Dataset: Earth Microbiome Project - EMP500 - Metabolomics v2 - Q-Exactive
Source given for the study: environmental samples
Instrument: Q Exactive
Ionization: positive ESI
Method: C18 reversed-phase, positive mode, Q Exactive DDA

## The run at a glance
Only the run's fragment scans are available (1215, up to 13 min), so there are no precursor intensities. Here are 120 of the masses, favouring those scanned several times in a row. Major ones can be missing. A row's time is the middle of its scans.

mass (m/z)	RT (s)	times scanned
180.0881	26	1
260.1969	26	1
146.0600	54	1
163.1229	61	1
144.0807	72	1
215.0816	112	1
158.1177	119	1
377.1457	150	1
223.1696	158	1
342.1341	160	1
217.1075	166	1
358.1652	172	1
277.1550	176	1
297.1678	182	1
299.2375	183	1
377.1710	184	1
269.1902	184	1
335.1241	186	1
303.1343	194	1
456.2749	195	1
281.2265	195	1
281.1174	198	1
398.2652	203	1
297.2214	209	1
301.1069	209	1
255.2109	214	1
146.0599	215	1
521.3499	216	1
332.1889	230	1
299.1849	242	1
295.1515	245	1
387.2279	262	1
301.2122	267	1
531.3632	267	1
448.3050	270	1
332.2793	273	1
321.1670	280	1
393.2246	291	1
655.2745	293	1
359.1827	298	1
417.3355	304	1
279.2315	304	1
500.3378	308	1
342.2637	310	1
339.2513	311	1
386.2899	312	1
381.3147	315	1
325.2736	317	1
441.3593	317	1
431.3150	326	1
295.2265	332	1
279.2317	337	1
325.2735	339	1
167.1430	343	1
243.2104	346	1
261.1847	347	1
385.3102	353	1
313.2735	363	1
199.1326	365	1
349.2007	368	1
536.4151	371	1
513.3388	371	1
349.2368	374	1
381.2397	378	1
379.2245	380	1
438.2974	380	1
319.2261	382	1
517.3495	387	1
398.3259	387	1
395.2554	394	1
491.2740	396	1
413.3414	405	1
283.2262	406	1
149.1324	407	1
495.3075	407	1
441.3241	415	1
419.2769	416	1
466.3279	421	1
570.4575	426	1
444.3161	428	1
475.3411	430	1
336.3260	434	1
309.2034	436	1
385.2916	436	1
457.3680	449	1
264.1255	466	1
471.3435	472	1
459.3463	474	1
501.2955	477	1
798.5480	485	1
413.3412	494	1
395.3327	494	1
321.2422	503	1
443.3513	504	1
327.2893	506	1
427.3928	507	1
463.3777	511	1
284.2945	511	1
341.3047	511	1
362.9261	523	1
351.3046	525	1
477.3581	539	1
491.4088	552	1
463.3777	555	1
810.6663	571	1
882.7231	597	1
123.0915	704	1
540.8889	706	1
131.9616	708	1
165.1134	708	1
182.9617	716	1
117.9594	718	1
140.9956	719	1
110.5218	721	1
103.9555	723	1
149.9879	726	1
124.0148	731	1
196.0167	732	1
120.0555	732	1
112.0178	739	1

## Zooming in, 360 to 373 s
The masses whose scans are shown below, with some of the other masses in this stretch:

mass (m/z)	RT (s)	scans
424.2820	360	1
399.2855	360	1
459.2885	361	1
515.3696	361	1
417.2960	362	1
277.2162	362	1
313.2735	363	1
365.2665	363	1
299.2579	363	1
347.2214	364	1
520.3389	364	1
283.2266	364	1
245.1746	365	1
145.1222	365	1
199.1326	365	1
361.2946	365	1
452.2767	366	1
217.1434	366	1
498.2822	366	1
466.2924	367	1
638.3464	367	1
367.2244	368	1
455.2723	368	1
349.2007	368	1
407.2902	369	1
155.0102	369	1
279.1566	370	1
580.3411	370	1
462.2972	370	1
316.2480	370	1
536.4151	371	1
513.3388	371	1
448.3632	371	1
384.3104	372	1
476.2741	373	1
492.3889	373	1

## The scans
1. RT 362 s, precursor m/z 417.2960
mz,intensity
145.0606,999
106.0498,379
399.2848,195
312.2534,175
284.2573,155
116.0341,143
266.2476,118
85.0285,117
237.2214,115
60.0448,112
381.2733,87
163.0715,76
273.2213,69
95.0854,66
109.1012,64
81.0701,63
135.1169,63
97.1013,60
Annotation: Assigned product ions: 399.2848 C21H39N2O5+, 312.2534 C18H34NO3+, 284.2573 C17H34NO2+, 145.0606 C5H9N2O3+, 116.0341 C4H6NO3+, 106.0498 C3H8NO3+. C21H41N2O6+; most likely C21H40N2O6 as [M+H]+. No structure assigned. Confidence 0.97. Class: Carboxylic acids and derivatives.
Candidates for C21H40N2O6 [M+H]+, with the chance of each:
  CCCCCCCCCCCCCC(O)CC(=O)NCC(=O)NC(CO)C(=O)O (in silico), p=15%
  CC(C)CCCCCCCCCCC(O)CC(=O)NCC(=O)NC(CO)C(=O)O (in silico), p=6%
  not listed, p=79%

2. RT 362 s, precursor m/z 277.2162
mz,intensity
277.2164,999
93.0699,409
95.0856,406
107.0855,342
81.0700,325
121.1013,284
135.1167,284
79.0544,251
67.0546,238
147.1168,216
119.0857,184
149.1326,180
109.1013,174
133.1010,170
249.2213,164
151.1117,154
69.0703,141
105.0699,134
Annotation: Ion formula C18H29O2+; adduct and structure open. Confidence 1.00.

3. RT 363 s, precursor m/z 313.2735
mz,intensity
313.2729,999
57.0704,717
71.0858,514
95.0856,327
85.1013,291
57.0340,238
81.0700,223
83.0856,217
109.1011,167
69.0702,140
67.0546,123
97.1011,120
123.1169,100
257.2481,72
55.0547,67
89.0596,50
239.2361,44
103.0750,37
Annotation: Assigned ions: 95.0856 C7H11+, 85.1013 C6H13+, 81.0700 C6H9+, 71.0858 C5H11+, 57.0704 C4H9+, 57.0340 C3H5O+. Ion formula C19H37O3+; adduct and structure open. Confidence 1.00. Class: Glycerolipids.

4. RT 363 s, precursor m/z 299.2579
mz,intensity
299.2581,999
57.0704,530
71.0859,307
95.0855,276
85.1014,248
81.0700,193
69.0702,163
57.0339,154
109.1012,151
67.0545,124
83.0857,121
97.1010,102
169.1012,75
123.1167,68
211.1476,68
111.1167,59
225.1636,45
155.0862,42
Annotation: Assigned ions: 95.0855 C7H11+, 85.1014 C6H13+, 71.0859 C5H11+, 57.0704 C4H9+. Ion formula C18H35O3+; adduct and structure open. Confidence 1.00. Class: Glycerolipids.

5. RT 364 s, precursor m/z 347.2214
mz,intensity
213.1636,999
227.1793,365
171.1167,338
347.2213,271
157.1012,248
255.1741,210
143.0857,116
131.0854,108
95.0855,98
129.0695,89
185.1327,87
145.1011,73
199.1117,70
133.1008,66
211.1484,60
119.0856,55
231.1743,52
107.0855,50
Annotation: Ion formula C21H31O4+; adduct and structure open. Confidence 1.00.

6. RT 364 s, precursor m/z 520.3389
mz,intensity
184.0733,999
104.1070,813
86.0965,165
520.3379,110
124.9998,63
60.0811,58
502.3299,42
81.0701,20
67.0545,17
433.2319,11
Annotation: Fragment formulas: 184.0733 C5H15NO4P+, 104.1070 C5H14NO+. Lipid: LPC 18:2 (C26H50NO7P, [M+H]+). The chain is known only by its carbons and double bonds.

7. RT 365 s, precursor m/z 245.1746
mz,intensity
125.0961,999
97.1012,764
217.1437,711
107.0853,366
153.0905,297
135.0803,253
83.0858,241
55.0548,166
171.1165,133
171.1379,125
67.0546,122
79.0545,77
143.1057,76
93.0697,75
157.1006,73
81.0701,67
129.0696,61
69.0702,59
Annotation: Neutral formula C13H24O4 ([M+H]+); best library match Diethyl azelate, SMILES CCOC(=O)CCCCCCCC(=O)OCC. Belongs to Lipids and lipid-like molecules / Fatty Acyls.

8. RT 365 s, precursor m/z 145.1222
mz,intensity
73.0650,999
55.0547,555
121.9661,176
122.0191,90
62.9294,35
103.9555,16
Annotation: Ion formula C8H17O2+; adduct and structure open. Confidence 0.94.

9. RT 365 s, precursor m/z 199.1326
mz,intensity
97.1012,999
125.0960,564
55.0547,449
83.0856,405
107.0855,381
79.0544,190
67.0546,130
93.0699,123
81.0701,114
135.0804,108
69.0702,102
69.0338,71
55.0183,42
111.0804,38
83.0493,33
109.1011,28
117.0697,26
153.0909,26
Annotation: Ion formula C11H19O3+; adduct and structure open. Confidence 1.00.

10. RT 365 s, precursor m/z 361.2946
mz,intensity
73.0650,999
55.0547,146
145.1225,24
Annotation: Fragments: 73.0650 C4H9O+, 55.0547 C4H7+. Ion formula C20H41O5+; adduct and structure open. Confidence 0.98.

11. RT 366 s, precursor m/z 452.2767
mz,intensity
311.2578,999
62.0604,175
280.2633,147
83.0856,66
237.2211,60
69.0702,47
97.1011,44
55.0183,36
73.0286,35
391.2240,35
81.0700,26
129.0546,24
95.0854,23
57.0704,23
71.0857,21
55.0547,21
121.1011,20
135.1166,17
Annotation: Fragment formulas: 311.2578 C19H35O3+, 280.2633 C18H34NO+, 237.2211 C16H29O+, 83.0856 C6H11+, 69.0702 C5H9+, 62.0604 C2H8NO+. Lipid: LPE 16:1 (C21H42NO7P, [M+H]+).

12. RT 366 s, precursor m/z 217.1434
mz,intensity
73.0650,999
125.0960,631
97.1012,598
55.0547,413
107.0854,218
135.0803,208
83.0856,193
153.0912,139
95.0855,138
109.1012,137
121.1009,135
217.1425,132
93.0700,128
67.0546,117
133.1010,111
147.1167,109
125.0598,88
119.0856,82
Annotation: Ion formula C11H21O4+; adduct and structure open. This ion alone may not settle the call. Confidence 0.96.

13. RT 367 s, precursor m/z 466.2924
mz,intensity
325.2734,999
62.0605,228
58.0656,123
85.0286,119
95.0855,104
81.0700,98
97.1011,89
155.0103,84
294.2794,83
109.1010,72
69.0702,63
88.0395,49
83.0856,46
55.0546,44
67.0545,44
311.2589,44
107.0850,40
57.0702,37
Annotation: Assigned ions: 325.2734 C20H37O3+, 85.0286 C4H5O2+, 62.0605 C2H8NO+, 58.0656 C3H8N+. [M+H]+ of LPE 17:1, C22H44NO7P (rule-based lipid annotation).

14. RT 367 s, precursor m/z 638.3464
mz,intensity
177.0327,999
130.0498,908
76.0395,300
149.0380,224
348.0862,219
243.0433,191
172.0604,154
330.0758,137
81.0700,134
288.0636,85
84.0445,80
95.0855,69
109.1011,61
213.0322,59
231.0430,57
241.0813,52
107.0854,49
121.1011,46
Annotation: By mass alone: 172.0604 C7H10NO4+, 130.0498 C5H8NO3+, 84.0445 C4H6NO+, 81.0700 C6H9+, 76.0395 C2H6NO2+.

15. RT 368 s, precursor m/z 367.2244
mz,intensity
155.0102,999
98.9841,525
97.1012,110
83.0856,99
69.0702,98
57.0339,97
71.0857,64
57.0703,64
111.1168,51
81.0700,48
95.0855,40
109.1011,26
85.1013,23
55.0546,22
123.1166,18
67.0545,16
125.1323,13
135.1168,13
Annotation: A weak lead: LPA O-14:1, C17H35O6P, [M+H]+. Confidence 0.64.

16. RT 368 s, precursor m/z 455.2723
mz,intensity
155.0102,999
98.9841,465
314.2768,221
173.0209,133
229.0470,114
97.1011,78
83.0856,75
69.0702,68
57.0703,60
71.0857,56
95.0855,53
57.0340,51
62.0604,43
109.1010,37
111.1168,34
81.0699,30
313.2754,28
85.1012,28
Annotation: By mass alone: 97.1011 C7H13+, 83.0856 C6H11+, 71.0857 C5H11+, 69.0702 C5H9+, 57.0703 C4H9+.

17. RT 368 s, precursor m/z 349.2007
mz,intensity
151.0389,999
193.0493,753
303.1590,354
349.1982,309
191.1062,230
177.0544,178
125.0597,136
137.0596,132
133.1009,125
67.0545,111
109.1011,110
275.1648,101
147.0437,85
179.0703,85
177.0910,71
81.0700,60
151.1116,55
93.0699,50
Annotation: Tentative composition C20H29O5+. This ion alone may not settle the call. Confidence 0.83.

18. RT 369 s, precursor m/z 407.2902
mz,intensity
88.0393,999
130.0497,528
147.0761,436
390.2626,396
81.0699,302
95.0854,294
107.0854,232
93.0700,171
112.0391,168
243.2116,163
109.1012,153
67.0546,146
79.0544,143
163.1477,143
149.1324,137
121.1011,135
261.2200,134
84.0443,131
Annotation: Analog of FA 18:3 amide of asparagine; mass difference +14.0157, +CH2. Formula C23H38N2O4, [M+H]+. The formula is firmer than the structure.

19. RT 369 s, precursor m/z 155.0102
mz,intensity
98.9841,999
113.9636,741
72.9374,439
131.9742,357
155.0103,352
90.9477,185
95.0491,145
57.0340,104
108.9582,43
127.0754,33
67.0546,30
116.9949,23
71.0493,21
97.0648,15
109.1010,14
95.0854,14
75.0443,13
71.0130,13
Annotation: Losses from the precursor: H3PO4 to 57.0340. Fragment formulas: 98.9841 H4O4P+, 57.0340 C3H5O+. Ion formula C3H8O5P+; adduct and structure open. Much of the strong signal is not assigned to this ion.

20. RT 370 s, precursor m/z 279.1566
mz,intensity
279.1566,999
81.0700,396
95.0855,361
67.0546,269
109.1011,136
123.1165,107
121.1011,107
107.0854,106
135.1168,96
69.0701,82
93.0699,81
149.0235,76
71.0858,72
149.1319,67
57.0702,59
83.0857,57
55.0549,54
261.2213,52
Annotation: Tentative composition C14H24NaO4+. Confidence 0.59.

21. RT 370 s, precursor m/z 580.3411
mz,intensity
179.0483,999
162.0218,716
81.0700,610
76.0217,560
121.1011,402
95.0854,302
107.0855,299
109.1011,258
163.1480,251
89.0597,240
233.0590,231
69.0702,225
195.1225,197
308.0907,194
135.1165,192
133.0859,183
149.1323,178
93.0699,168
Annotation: Tentative composition C30H50N3O6S+. Confidence 0.89. Class: Carboxylic acids and derivatives.

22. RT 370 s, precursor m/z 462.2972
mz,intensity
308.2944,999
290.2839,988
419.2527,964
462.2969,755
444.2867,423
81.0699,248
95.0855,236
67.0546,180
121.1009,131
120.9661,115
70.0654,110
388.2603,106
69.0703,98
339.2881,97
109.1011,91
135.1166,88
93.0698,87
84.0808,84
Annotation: Losses from the precursor: H2O to 444.2867. Fragment formulas: 444.2867 C23H43NO5P+, 308.2944 C20H38NO+, 290.2839 C20H36N+. Tentative composition C23H45NO6P+. Confidence 0.67. Class: Glycerophospholipids.

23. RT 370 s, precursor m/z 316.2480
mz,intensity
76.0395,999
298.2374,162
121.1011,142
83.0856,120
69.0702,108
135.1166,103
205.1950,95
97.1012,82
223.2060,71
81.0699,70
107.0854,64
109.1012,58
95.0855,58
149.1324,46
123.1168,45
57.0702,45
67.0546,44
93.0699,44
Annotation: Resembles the [M+H]+ spectrum of 3-hydroxyhexadecanoyl glycine (CCCCCCCCCCCCCC(O)CC(=O)NCC(=O)O, m/z 330.2639); the precursor differs by -CH2. Ion C17H34NO4+, neutral C17H33NO4. Most simply one CH2 fewer (demethylated form or lower homolog), position undetermined.

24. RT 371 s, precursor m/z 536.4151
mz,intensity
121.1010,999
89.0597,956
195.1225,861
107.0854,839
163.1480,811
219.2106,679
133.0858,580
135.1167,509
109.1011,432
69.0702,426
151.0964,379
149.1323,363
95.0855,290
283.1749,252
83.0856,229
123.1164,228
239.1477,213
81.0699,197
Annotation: Peaks explained: 195.1225 C8H19O5+, 163.1480 C12H19+, 121.1010 C9H13+, 107.0854 C8H11+. C28H58NO8+; most likely C28H54O8 as [M+NH4]+. No structure assigned. Confidence 0.76.

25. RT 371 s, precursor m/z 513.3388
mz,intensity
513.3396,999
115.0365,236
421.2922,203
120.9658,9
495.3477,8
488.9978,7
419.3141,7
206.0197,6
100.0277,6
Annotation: Formula candidates: C26H50NaO8+ 0.16.

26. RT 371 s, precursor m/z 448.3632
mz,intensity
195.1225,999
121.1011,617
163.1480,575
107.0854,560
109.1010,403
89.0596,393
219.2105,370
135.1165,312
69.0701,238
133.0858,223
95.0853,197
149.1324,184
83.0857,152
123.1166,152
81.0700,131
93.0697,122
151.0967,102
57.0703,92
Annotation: Peaks explained: 219.2105 C16H27+, 195.1225 C8H19O5+, 163.1480 C12H19+, 121.1011 C9H13+, 109.1010 C8H13+, 107.0854 C8H11+. C24H50NO6+; most likely C24H46O6 as [M+NH4]+. No structure assigned. Confidence 0.97.

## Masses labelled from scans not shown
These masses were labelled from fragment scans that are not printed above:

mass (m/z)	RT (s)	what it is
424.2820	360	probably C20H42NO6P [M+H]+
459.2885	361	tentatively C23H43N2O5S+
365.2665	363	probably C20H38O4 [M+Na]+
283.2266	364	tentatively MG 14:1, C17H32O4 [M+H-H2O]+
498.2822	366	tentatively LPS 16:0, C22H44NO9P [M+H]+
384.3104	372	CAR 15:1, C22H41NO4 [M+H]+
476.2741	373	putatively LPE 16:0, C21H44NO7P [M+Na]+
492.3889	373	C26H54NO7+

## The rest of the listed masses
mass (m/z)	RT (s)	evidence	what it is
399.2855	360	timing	probably [M+H-H2O]+ of the molecule that gives 417.2960 (C21H40N2O6)
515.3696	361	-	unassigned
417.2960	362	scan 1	probably C21H40N2O6 [M+H]+
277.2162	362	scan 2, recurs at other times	C18H29O2+ (perhaps background, or a peak's tail)
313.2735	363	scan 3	C19H37O3+
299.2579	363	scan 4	C18H35O3+
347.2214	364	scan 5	C21H31O4+
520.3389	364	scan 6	LPC 18:2, C26H50NO7P [M+H]+
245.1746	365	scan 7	putatively Diethyl azelate, C13H24O4 [M+H]+, usually a lab contaminant
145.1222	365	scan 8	C8H17O2+
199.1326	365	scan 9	C11H19O3+
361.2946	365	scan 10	C20H41O5+
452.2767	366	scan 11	LPE 16:1, C21H42NO7P [M+H]+
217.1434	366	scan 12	probably C11H21O4+
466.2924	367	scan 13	LPE 17:1, C22H44NO7P [M+H]+
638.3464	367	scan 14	unassigned
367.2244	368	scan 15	tentatively LPA O-14:1, C17H35O6P [M+H]+
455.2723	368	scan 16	unassigned
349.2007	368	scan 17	tentatively C20H29O5+
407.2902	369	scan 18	probably C23H38N2O4 [M+H]+
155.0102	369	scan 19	probably C3H8O5P+ (the spectrum may be mixed)
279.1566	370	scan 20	tentatively C14H24NaO4+
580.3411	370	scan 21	tentatively C30H50N3O6S+
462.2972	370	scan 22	tentatively C23H45NO6P+
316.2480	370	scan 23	probably C17H33NO4 [M+H]+
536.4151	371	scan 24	probably C28H54O8 [M+NH4]+
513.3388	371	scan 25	unassigned
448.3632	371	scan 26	probably C24H46O6 [M+NH4]+

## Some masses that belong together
- At 362 s, 2 masses probably come from one molecule, C21H40N2O6: 417.2960 [M+H]+ and 399.2855 [M+H-H2O]+.